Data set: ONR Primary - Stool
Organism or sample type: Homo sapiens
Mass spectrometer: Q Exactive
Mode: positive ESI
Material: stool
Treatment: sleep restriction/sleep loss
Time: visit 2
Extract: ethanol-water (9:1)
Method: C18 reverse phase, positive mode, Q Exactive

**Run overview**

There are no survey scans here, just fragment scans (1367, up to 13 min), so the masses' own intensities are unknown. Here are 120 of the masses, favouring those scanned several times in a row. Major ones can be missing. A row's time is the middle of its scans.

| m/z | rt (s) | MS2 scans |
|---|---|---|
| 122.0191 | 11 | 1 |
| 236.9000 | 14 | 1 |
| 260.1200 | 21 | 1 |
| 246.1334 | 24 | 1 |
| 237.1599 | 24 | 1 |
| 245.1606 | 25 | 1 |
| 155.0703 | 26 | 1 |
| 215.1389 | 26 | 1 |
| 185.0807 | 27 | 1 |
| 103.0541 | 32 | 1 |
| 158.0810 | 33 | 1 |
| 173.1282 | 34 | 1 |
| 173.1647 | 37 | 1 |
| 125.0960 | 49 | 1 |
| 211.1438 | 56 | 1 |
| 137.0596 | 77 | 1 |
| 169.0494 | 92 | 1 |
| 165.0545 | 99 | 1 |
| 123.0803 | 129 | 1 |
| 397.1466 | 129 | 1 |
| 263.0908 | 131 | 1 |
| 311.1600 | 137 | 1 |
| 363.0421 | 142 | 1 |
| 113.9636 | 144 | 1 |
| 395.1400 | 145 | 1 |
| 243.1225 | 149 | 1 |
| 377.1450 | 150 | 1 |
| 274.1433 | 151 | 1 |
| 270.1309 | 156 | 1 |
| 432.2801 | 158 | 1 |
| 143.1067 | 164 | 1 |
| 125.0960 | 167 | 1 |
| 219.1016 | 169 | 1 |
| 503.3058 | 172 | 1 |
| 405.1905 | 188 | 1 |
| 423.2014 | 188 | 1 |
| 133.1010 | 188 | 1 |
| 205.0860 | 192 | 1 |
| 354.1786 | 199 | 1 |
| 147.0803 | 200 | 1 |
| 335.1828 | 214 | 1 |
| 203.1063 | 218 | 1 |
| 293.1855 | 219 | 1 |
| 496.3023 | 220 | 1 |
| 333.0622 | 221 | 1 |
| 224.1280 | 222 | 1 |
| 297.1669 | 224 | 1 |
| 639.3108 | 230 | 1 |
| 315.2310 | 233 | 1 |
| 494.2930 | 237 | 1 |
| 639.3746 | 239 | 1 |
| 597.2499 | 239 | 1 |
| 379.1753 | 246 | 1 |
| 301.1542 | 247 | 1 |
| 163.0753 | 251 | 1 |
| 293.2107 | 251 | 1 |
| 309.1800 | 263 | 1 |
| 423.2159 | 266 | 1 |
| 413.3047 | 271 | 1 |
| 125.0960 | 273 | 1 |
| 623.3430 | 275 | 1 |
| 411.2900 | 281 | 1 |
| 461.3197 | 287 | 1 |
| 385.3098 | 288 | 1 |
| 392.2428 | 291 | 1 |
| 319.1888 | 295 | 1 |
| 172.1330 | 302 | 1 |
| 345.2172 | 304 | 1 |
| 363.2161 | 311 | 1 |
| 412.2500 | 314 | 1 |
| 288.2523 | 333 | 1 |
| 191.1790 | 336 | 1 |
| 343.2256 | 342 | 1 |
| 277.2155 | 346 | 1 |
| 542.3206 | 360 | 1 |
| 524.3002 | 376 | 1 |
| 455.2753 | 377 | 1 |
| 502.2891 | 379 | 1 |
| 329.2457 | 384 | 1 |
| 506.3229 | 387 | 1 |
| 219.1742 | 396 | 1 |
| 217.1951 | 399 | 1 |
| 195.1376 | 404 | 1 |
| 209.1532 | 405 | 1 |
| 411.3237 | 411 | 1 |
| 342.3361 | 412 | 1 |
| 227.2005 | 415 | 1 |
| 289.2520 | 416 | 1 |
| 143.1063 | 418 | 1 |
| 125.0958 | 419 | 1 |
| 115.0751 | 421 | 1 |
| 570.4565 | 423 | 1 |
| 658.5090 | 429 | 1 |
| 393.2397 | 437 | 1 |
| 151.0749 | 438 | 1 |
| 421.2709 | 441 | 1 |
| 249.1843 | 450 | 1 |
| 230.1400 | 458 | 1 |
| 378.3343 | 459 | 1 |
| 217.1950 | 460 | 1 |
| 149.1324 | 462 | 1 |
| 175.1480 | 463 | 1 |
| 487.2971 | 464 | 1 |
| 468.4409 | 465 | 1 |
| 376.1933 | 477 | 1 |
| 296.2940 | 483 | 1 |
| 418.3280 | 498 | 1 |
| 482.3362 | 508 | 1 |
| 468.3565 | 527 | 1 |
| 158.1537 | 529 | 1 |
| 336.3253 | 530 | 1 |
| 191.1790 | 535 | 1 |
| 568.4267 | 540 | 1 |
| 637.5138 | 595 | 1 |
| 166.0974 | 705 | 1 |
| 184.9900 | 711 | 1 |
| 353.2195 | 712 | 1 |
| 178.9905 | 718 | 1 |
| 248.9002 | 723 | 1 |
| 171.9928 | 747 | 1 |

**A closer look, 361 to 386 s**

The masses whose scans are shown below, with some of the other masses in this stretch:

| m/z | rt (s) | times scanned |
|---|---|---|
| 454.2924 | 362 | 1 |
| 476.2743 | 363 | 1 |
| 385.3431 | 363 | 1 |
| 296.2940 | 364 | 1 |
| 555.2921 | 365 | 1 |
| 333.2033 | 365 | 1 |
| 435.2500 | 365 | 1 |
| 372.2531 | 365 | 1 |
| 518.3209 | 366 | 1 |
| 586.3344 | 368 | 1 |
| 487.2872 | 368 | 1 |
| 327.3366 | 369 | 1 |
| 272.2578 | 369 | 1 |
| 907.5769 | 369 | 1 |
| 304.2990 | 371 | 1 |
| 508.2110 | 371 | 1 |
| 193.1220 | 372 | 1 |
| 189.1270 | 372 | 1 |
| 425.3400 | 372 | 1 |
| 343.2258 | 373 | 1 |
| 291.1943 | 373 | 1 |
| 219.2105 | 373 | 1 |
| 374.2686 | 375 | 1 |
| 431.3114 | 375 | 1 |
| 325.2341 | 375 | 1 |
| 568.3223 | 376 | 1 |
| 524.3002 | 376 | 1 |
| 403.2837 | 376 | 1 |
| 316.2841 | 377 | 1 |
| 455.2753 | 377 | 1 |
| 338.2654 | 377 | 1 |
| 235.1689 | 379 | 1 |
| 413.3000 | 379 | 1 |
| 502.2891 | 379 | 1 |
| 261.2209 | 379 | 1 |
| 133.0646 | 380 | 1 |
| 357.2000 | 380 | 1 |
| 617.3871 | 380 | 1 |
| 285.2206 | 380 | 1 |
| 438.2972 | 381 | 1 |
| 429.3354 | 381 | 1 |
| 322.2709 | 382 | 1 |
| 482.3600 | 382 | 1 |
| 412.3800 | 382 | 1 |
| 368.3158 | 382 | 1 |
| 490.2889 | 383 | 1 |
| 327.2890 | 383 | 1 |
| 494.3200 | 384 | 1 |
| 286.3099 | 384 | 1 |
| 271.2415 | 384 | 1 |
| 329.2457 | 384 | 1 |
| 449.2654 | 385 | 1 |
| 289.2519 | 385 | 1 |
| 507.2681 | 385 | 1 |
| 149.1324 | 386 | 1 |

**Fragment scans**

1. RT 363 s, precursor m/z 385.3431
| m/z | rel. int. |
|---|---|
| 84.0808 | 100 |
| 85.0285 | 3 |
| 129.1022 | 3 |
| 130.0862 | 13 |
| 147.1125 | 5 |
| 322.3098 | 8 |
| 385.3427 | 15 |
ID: Ion C22H45N2O3+, likely [M+H]+ of C22H44N2O3; structure open. (p = 0.99).
Peaks:
84.0808 = C5H10N+
130.0862 = C6H12NO2+
147.1125 = C6H15N2O2+
322.3098 = C21H40NO+ (CH5NO2 lost)
385.3427 = C22H45N2O3+ precursor
Possible structures for C22H44N2O3 [M+H]+ (probability):
0.18 2-amino-6-(hexadecanoylamino)hexanoic acid, CCCCCCCCCCCCCCCC(=O)NCCCCC(N)C(=O)O
0.12 Lys-C16:0, CCCCCCCCCCCCCCCC(=O)NC(CCCCN)C(=O)O
0.70 not listed

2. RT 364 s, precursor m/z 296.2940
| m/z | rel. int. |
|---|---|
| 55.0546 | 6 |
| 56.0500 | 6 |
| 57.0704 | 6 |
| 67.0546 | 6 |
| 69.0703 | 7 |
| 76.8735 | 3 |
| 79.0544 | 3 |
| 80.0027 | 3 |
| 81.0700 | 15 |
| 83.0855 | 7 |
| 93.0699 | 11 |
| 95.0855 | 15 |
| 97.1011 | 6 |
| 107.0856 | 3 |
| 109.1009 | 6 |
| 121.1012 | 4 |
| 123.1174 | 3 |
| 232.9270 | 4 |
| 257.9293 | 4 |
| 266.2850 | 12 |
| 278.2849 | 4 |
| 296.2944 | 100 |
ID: Ion formula C19H38NO+; adduct and structure open. (p = 1.00).
Peaks:
55.0546 = C4H7+
56.0500 = C3H6N+
57.0704 = C4H9+
67.0546 = C5H7+
69.0703 = C5H9+
79.0544 = C6H7+
81.0700 = C6H9+
83.0855 = C6H11+
93.0699 = C7H9+
95.0855 = C7H11+
97.1011 = C7H13+
107.0856 = C8H11+
109.1009 = C8H13+
121.1012 = C9H13+
123.1174 = C9H15+
266.2850 = C18H36N+ (CH2O lost)
278.2849 = C19H36N+ (H2O lost)
296.2944 = C19H38NO+ precursor

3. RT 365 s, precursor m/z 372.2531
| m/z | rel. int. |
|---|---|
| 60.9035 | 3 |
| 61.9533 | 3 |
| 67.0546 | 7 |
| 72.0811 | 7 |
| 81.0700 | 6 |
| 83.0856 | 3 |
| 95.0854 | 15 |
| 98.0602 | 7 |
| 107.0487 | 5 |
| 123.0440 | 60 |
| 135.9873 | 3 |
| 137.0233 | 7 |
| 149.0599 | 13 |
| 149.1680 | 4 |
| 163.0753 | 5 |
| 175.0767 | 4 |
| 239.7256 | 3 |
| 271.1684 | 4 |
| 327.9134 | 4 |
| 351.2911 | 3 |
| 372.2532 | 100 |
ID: Ion C23H34NO3+, likely [M+H]+ of C23H33NO3; structure open. (p = 0.85).
Peaks:
67.0546 = C5H7+
72.0811 = C4H10N+
81.0700 = C6H9+
83.0856 = C6H11+
95.0854 = C7H11+
98.0602 = C5H8NO+
107.0487 = C7H7O+
123.0440 = C7H7O2+
137.0233 = C7H5O3+
149.0599 = C9H9O2+
163.0753 = C10H11O2+
271.1684 = C18H23O2+
372.2532 = C23H34NO3+ precursor
Possible structures for C23H33NO3 [M+H]+ (probability):
0.17 O=C(C=CC=CCCCCCCCCc1ccc(O)c(O)c1)N1CCCC1 (in silico)
0.83 not listed

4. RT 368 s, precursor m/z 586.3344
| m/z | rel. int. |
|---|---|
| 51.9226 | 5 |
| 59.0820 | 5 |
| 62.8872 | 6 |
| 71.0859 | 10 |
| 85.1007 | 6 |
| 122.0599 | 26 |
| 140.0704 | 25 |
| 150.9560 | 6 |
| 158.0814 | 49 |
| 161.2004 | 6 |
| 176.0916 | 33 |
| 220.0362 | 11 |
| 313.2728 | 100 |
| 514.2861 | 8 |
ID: Ion C26H53NO11P+, likely [M+H]+ of C26H52NO11P; structure open. (p = 0.70).
Peaks:
71.0859 = C5H11+
85.1007 = C6H13+
122.0599 = C7H8NO+
140.0704 = C7H10NO2+
158.0814 = C7H12NO3+
176.0916 = C7H14NO4+
220.0362 = C7H11NO5P+
313.2728 = C19H37O3+

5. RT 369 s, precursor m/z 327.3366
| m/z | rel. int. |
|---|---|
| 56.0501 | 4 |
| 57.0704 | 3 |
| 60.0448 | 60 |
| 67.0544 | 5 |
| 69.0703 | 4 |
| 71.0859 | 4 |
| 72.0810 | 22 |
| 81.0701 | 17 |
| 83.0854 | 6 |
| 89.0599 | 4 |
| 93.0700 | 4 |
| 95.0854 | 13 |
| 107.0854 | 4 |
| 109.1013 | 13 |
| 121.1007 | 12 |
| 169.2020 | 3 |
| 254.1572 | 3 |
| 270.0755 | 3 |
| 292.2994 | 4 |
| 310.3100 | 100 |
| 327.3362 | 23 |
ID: Ion C20H43N2O+, likely [M+H]+ of C20H42N2O; structure open. (p = 0.87).
Peaks:
60.0448 = C2H6NO+
67.0544 = C5H7+
69.0703 = C5H9+
71.0859 = C5H11+
72.0810 = C4H10N+
81.0701 = C6H9+
83.0854 = C6H11+
95.0854 = C7H11+
109.1013 = C8H13+
121.1007 = C9H13+
310.3100 = C20H40NO+ (NH3 lost)
327.3362 = C20H43N2O+ precursor
Possible structures for C20H42N2O [M+H]+ (probability):
0.22 N-(2-aminoethyl)octadecanamide, CCCCCCCCCCCCCCCCCC(=O)NCCN
0.78 not listed

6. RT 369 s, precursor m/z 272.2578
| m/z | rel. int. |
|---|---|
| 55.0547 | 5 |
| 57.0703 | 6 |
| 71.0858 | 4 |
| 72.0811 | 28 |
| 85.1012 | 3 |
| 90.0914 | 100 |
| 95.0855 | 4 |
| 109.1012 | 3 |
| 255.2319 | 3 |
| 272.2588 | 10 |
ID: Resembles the [M+H]+ spectrum of Lauric isopropanolamide (CCCCCCCCCCCC(=O)NCC(C)O, m/z 258.2428); the precursor differs by +CH2. That gives C16H33NO2 ([M+H]+). Reads as one more CH2 (methylated form or homolog).
Peaks:
57.0703 = C4H9+
71.0858 = C5H11+
72.0811 = C4H10N+
85.1012 = C6H13+
90.0914 = C4H12NO+
95.0855 = C7H11+
109.1012 = C8H13+
255.2319 = C16H31O2+ (NH3 lost)
272.2588 = C16H34NO2+ precursor

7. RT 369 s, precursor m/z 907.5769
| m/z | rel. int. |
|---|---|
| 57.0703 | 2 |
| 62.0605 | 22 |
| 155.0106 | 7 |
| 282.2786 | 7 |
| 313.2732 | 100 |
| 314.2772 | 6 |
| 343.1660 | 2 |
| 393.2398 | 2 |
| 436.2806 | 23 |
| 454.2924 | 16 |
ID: Ion formula C42H89N2O14P2+; adduct and structure open. (p = 0.97).
Peaks:
62.0605 = C2H8NO+
155.0106 = C3H8O5P+
282.2786 = C18H36NO+
313.2732 = C19H37O3+
436.2806 = C21H43NO6P+
454.2924 = C21H45NO7P+

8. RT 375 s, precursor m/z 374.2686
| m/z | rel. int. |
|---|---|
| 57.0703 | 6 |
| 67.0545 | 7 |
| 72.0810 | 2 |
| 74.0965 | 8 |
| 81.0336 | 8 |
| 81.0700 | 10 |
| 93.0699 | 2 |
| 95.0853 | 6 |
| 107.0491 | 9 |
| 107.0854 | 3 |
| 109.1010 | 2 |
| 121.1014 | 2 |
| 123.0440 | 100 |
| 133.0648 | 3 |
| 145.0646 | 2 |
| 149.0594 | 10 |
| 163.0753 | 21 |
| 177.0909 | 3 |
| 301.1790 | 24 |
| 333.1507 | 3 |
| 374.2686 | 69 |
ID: Ion formula C23H36NO3+; adduct and structure open. (p = 1.00).
Peaks:
57.0703 = C4H9+
67.0545 = C5H7+
74.0965 = C4H12N+
81.0336 = C5H5O+
81.0700 = C6H9+
95.0853 = C7H11+
107.0491 = C7H7O+
123.0440 = C7H7O2+
149.0594 = C9H9O2+
163.0753 = C10H11O2+
301.1790 = C19H25O3+ (C4H11N lost)
374.2686 = C23H36NO3+ precursor

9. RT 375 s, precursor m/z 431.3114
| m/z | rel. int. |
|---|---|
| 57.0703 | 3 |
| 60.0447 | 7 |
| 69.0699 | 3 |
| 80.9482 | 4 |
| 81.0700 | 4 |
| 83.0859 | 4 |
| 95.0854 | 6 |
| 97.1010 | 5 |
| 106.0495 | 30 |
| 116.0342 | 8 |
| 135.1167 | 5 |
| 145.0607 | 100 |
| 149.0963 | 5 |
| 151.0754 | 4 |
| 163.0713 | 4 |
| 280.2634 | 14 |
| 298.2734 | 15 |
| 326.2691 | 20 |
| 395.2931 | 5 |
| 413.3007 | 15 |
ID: Ion C22H43N2O6+, likely [M+H]+ of C22H42N2O6; structure open. (p = 0.99). Likely class: Carboxylic acids and derivatives.
Peaks:
60.0447 = C2H6NO+
95.0854 = C7H11+
97.1010 = C7H13+
106.0495 = C3H8NO3+
116.0342 = C4H6NO3+
135.1167 = C10H15+
145.0607 = C5H9N2O3+
149.0963 = C10H13O+
280.2634 = C18H34NO+
298.2734 = C18H36NO2+
326.2691 = C19H36NO3+
413.3007 = C22H41N2O5+ (H2O lost)

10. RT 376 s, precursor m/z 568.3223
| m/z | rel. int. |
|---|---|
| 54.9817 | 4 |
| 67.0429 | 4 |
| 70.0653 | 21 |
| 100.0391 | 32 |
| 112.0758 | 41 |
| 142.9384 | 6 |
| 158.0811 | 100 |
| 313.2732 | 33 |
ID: By mass alone: 158.0811 C7H12NO3+, 112.0758 C6H10NO+, 100.0391 C4H6NO2+, 70.0653 C4H8N+. Tentative formulas, best first: C28H46N3O9+ 0.31. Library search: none.

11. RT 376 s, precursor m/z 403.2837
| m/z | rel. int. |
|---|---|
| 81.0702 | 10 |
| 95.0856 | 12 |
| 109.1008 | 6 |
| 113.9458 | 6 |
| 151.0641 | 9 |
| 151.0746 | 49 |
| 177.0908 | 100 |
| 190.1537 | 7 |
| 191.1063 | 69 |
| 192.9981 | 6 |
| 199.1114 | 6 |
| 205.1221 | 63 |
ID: Ion formula C25H39O4+; adduct and structure open. (p = 1.00).
Peaks:
81.0702 = C6H9+
95.0856 = C7H11+
109.1008 = C8H13+
151.0746 = C9H11O2+
177.0908 = C11H13O2+
191.1063 = C12H15O2+
199.1114 = C14H15O+
205.1221 = C13H17O2+

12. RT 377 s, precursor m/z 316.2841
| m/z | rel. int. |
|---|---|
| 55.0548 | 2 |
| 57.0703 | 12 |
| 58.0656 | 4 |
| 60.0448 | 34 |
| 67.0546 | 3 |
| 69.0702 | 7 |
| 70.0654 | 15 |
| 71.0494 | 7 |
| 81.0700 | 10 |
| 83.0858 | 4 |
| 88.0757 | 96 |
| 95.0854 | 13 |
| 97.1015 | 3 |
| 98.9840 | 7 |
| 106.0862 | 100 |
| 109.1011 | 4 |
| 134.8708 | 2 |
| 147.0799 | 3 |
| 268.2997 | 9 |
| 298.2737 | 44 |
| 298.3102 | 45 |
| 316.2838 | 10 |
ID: Ion C18H38NO3+, likely [M+H]+ of C18H37NO3; structure open. (p = 0.91). Likely class: Fatty Acyls.
Peaks:
57.0703 = C4H9+
58.0656 = C3H8N+
60.0448 = C2H6NO+
69.0702 = C5H9+
70.0654 = C4H8N+
71.0494 = C4H7O+
81.0700 = C6H9+
83.0858 = C6H11+
88.0757 = C4H10NO+
95.0854 = C7H11+
106.0862 = C4H12NO2+
298.2737 = C18H36NO2+ (H2O lost)
316.2838 = C18H38NO3+ precursor
Possible structures for C18H37NO3 [M+H]+ (probability):
0.19 CCCCCCCCCCCCCC(=O)NC(CO)C(C)O (in silico)
0.81 not listed

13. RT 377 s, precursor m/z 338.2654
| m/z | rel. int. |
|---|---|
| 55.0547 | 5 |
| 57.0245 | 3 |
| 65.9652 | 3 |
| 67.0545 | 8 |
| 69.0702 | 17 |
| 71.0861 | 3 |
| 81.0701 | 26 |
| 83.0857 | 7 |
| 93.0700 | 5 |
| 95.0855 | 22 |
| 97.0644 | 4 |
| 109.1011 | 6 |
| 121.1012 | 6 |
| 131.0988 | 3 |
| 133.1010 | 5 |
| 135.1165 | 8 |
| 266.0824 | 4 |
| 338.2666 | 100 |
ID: Elutes with scan 12, and together they fit one molecule, C18H37NO3, as [M+H]+ there and [M+Na]+ here. So this ion is probably C18H37NNaO3+.
Peaks:
55.0547 = C4H7+
67.0545 = C5H7+
69.0702 = C5H9+
71.0861 = C5H11+
81.0701 = C6H9+
83.0857 = C6H11+
93.0700 = C7H9+
95.0855 = C7H11+
97.0644 = C6H9O+
109.1011 = C8H13+
121.1012 = C9H13+
133.1010 = C10H13+
135.1165 = C10H15+
338.2666 = C18H37NNaO3+ precursor

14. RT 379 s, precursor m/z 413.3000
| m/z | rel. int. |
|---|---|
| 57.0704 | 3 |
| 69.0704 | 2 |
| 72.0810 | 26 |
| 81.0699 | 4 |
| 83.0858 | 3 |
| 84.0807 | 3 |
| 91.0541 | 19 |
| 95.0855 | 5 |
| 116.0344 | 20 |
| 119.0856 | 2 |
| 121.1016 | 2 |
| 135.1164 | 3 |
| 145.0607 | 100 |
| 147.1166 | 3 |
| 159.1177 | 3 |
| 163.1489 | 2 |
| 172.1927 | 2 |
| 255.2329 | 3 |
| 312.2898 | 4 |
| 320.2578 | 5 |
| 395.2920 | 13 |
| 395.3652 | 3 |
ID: Comes out with scan 9, and the two masses fit one molecule, C22H42N2O6, as [M+H]+ there and [M+H-H2O]+ here. That would make the ion C22H41N2O5+.
Peaks:
72.0810 = C4H10N+
91.0541 = C7H7+
95.0855 = C7H11+
116.0344 = C4H6NO3+
145.0607 = C5H9N2O3+
320.2578 = C20H34NO2+ (C2H7NO3 lost)
395.2920 = C22H39N2O4+ (H2O lost)

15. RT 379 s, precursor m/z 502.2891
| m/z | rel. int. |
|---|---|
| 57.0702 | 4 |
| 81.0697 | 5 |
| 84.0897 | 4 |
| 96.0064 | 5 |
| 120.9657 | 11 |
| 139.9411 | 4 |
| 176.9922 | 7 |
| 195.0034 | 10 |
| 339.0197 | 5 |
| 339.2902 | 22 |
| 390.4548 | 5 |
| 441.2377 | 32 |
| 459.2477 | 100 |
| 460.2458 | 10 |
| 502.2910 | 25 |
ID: C23H46NO7P, [M+Na]+: LPE 18:1 or an isomer (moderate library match). The chain is known only by its carbons and double bonds.
Peaks:
176.9922 = C3H7NaO5P+
195.0034 = C3H9NaO6P+
339.2902 = C21H39O3+
441.2377 = C21H39NaO6P+ (C2H7NO lost)
459.2477 = C21H41NaO7P+ (C2H5N lost)
502.2910 = C23H46NNaO7P+ precursor

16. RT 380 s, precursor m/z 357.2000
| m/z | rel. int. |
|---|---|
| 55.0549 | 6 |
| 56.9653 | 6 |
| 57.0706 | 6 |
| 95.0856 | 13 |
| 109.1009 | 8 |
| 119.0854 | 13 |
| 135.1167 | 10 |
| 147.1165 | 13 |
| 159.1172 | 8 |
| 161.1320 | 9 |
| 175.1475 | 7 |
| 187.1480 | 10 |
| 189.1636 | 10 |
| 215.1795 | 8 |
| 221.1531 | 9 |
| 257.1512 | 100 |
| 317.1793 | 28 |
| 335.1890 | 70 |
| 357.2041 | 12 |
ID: By mass alone: 161.1320 C12H17+, 159.1172 C12H15+, 147.1165 C11H15+, 135.1167 C10H15+, 119.0854 C9H11+, 109.1009 C8H13+, 95.0856 C7H11+, 57.0706 C4H9+. No formula scored well. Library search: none.

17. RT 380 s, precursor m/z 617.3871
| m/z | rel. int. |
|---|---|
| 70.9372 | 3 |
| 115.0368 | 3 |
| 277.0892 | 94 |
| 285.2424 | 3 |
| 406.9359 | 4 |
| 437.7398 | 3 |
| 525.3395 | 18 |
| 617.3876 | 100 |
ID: Ion formula probably C30H58NaO11+. (p = 0.58).
Peaks:
277.0892 = C9H18NaO8+
525.3395 = C27H50NaO8+ (C3H8O3 lost)
617.3876 = C30H58NaO11+ precursor

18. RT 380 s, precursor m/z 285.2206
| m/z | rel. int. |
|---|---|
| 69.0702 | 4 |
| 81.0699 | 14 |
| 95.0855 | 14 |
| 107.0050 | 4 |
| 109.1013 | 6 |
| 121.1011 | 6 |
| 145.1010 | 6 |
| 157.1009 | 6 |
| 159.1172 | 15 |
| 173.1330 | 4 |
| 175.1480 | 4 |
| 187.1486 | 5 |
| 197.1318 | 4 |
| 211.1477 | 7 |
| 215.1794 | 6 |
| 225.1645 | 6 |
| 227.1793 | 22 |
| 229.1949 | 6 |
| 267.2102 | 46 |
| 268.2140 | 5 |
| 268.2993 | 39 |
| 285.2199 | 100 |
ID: Ion formula C20H29O+; adduct and structure open. (p = 1.00).
Peaks:
69.0702 = C5H9+
81.0699 = C6H9+
95.0855 = C7H11+
109.1013 = C8H13+
121.1011 = C9H13+
145.1010 = C11H13+
157.1009 = C12H13+
159.1172 = C12H15+
173.1330 = C13H17+
175.1480 = C13H19+
187.1486 = C14H19+ (C6H10O lost)
197.1318 = C15H17+ (C5H12O lost)
211.1477 = C16H19+ (C4H10O lost)
215.1794 = C16H23+ (C4H6O lost)
225.1645 = C17H21+ (C3H8O lost)
227.1793 = C17H23+ (C3H6O lost)
229.1949 = C17H25+ (C3H4O lost)
267.2102 = C20H27+ (H2O lost)
285.2199 = C20H29O+ precursor
Possible structures for C20H30O2 [M+H-H2O]+ (probability):
0.07 CC1CC2=CC(O)CCC2(C)C2CCC3(C)C(=O)CCC3C12
0.05 Androstane, 3,17-dione, (5alpha), 2alpha-methyl-,, CC1CC2(C)C(CCC3C4CCC(=O)C4(C)CCC32)CC1=O
0.05 17beta-Hydroxy-17-methyl-5alpha-androst-9(11)-en-3-one, CC12CCC(=O)CC1CCC1C2=CCC2(C)C1CCC2(C)O
0.04 CC1CC2C3CCC4CC(=O)CCC4(C)C3CCC2(C)C1=O
0.03 CC12CCC3C(CCC4(C)CC(=O)CCC34C)C1CCC2=O
0.76 not listed

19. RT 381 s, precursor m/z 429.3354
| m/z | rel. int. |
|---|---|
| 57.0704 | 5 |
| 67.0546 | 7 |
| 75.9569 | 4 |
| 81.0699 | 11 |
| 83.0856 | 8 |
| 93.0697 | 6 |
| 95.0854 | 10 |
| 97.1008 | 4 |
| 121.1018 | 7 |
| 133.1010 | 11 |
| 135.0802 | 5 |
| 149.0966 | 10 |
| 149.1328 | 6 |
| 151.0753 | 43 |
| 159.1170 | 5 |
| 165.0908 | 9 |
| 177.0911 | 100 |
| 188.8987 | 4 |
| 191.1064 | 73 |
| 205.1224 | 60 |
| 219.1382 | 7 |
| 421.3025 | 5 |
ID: Ion formula C28H45O3+; adduct and structure open. (p = 0.99).
Peaks:
57.0704 = C4H9+
67.0546 = C5H7+
81.0699 = C6H9+
83.0856 = C6H11+
93.0697 = C7H9+
95.0854 = C7H11+
97.1008 = C7H13+
121.1018 = C9H13+
133.1010 = C10H13+
135.0802 = C9H11O+
149.0966 = C10H13O+
149.1328 = C11H17+
151.0753 = C9H11O2+
159.1170 = C12H15+
165.0908 = C10H13O2+
177.0911 = C11H13O2+
191.1064 = C12H15O2+
205.1224 = C13H17O2+
219.1382 = C14H19O2+

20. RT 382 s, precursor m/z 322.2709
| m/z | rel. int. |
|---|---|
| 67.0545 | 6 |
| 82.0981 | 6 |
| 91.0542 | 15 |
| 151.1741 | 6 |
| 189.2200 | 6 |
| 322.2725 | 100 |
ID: Ion formula probably C18H37NNaO2+. (p = 0.51).
Peaks:
67.0545 = C5H7+
91.0542 = C7H7+
322.2725 = C18H37NNaO2+ precursor

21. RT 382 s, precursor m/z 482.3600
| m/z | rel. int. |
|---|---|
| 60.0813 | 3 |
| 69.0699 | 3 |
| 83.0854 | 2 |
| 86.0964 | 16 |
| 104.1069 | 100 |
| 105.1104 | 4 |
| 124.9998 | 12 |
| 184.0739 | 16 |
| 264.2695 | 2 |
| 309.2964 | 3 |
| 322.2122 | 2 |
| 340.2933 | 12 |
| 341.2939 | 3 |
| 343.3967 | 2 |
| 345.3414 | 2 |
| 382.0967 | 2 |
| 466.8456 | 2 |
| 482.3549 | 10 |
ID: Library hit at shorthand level: LPC O-16:0 | C24H52NO6P | [M+H]+. Branching and the place of the chain on the backbone are not determined.
Peaks:
60.0813 = C3H10N+
86.0964 = C5H12N+
104.1069 = C5H14NO+
124.9998 = C2H6O4P+
184.0739 = C5H15NO4P+
482.3549 = C24H53NO6P+ precursor

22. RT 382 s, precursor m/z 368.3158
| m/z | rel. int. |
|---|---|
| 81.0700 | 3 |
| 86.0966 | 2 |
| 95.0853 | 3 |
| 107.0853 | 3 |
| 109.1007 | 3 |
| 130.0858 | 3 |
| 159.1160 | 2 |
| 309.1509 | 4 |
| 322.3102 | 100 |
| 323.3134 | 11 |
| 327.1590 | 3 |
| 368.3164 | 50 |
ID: Ion formula C22H42NO3+; adduct and structure open. (p = 0.97).
Peaks:
322.3102 = C21H40NO+ (CH2O2 lost)
368.3164 = C22H42NO3+ precursor

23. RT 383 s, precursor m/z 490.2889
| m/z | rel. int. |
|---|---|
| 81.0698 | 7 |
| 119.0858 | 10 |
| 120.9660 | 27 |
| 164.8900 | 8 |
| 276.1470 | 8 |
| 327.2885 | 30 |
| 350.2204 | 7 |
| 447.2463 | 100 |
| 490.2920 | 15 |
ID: Tentatively the lipid LPE 17:0 (C22H46NO7P, [M+Na]+). (p = 0.91).
Peaks:
81.0698 = C6H9+
119.0858 = C9H11+
327.2885 = C20H39O3+
447.2463 = C20H41NaO7P+ (C2H5N lost)
490.2920 = C22H46NNaO7P+ precursor

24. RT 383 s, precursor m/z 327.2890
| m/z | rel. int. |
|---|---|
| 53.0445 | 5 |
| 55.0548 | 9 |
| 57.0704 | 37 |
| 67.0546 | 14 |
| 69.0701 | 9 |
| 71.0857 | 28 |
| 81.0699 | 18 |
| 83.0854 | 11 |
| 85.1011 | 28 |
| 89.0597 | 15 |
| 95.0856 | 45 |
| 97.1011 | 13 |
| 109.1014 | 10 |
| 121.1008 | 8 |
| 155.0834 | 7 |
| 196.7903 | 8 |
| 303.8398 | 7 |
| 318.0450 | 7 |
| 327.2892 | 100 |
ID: Ion formula C20H39O3+; adduct and structure open. (p = 1.00).
Peaks:
55.0548 = C4H7+
57.0704 = C4H9+
67.0546 = C5H7+
69.0701 = C5H9+
71.0857 = C5H11+
81.0699 = C6H9+
83.0854 = C6H11+
85.1011 = C6H13+
95.0856 = C7H11+
97.1011 = C7H13+
109.1014 = C8H13+
121.1008 = C9H13+
327.2892 = C20H39O3+ precursor

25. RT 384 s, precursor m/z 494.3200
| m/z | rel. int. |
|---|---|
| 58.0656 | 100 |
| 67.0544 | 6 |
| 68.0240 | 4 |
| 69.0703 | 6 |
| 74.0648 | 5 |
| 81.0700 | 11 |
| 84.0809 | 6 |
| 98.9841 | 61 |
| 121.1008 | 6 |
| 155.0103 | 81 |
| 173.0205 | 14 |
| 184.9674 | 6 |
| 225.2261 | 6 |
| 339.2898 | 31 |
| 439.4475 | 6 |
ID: By mass alone: 121.1008 C9H13+, 84.0809 C5H10N+, 81.0700 C6H9+, 69.0703 C5H9+, 67.0544 C5H7+, 58.0656 C3H8N+. No formula scored well. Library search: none.

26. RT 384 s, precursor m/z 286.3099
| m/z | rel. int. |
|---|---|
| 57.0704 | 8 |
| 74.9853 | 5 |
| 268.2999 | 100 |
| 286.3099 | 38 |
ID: Ion C18H40NO+, likely [M+H]+ of C18H39NO; structure open. (p = 0.87).
Peaks:
57.0704 = C4H9+
268.2999 = C18H38N+ (H2O lost)
286.3099 = C18H40NO+ precursor

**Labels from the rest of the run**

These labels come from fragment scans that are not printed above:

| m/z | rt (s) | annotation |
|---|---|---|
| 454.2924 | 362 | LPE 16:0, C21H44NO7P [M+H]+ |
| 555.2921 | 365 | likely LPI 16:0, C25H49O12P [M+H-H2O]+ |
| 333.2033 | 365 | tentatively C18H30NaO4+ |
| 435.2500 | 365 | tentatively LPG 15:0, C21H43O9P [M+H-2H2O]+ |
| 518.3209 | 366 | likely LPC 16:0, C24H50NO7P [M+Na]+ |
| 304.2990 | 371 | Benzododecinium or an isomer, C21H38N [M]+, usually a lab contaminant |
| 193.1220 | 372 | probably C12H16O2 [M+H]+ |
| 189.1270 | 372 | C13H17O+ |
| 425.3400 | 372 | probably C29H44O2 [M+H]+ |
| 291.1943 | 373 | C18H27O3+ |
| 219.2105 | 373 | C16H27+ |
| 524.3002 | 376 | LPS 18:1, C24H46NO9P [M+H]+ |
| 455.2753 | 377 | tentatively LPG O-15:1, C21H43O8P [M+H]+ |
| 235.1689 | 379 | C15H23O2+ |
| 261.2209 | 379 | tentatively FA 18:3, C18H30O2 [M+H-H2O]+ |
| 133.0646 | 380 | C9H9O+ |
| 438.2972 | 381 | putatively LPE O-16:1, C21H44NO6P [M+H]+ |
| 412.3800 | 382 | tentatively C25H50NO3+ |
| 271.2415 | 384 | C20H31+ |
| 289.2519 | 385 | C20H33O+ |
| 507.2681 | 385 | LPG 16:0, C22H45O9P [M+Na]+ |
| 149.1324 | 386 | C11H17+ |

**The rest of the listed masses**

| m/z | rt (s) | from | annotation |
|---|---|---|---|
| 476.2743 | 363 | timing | probably [M+Na]+ of the molecule that gives 454.2924 (LPE 16:0) |
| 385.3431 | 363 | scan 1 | probably C22H44N2O3 [M+H]+ |
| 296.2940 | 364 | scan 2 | C19H38NO+ |
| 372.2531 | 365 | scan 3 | probably C23H33NO3 [M+H]+ |
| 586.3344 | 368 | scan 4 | probably C26H52NO11P [M+H]+ |
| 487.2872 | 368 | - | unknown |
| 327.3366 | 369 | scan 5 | probably C20H42N2O [M+H]+ |
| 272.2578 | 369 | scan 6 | probably C16H33NO2 [M+H]+ |
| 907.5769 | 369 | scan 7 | C42H89N2O14P2+ |
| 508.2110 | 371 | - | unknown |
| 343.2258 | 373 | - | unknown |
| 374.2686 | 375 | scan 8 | C23H36NO3+ |
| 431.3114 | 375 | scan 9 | probably C22H42N2O6 [M+H]+ |
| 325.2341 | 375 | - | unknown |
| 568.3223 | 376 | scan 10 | unknown |
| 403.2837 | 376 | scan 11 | C25H39O4+ |
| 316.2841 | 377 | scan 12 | probably C18H37NO3 [M+H]+ |
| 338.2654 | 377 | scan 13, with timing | probably [M+Na]+ of the molecule that gives 316.2841 (C18H37NO3) |
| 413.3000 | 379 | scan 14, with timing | probably [M+H-H2O]+ of the molecule that gives 431.3114 (C22H42N2O6) |
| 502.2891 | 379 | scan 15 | tentatively LPE 18:1 or an isomer, C23H46NO7P [M+Na]+ |
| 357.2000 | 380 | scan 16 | unknown |
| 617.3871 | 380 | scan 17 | tentatively C30H58NaO11+ |
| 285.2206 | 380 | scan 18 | C20H29O+ |
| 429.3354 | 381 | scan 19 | C28H45O3+ |
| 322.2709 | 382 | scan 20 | tentatively C18H37NNaO2+ |
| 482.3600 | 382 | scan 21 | putatively LPC O-16:0, C24H52NO6P [M+H]+ |
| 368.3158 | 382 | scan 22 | C22H42NO3+ |
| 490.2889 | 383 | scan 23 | tentatively LPE 17:0, C22H46NO7P [M+Na]+ |
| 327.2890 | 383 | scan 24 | C20H39O3+ |
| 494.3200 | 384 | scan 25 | unknown |
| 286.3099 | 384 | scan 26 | probably C18H39NO [M+H]+ |
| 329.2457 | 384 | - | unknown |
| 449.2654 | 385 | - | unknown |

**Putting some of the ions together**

- At 362 s, 2 masses probably come from one molecule, LPE 16:0 (C21H44NO7P): 454.2924 [M+H]+ and 476.2743 [M+Na]+.
- At 375 s, 2 masses probably come from one molecule, C22H42N2O6: 431.3114 [M+H]+ and 413.3000 [M+H-H2O]+.
- At 377 s, 2 masses probably come from one molecule, C18H37NO3: 316.2841 [M+H]+ and 338.2654 [M+Na]+.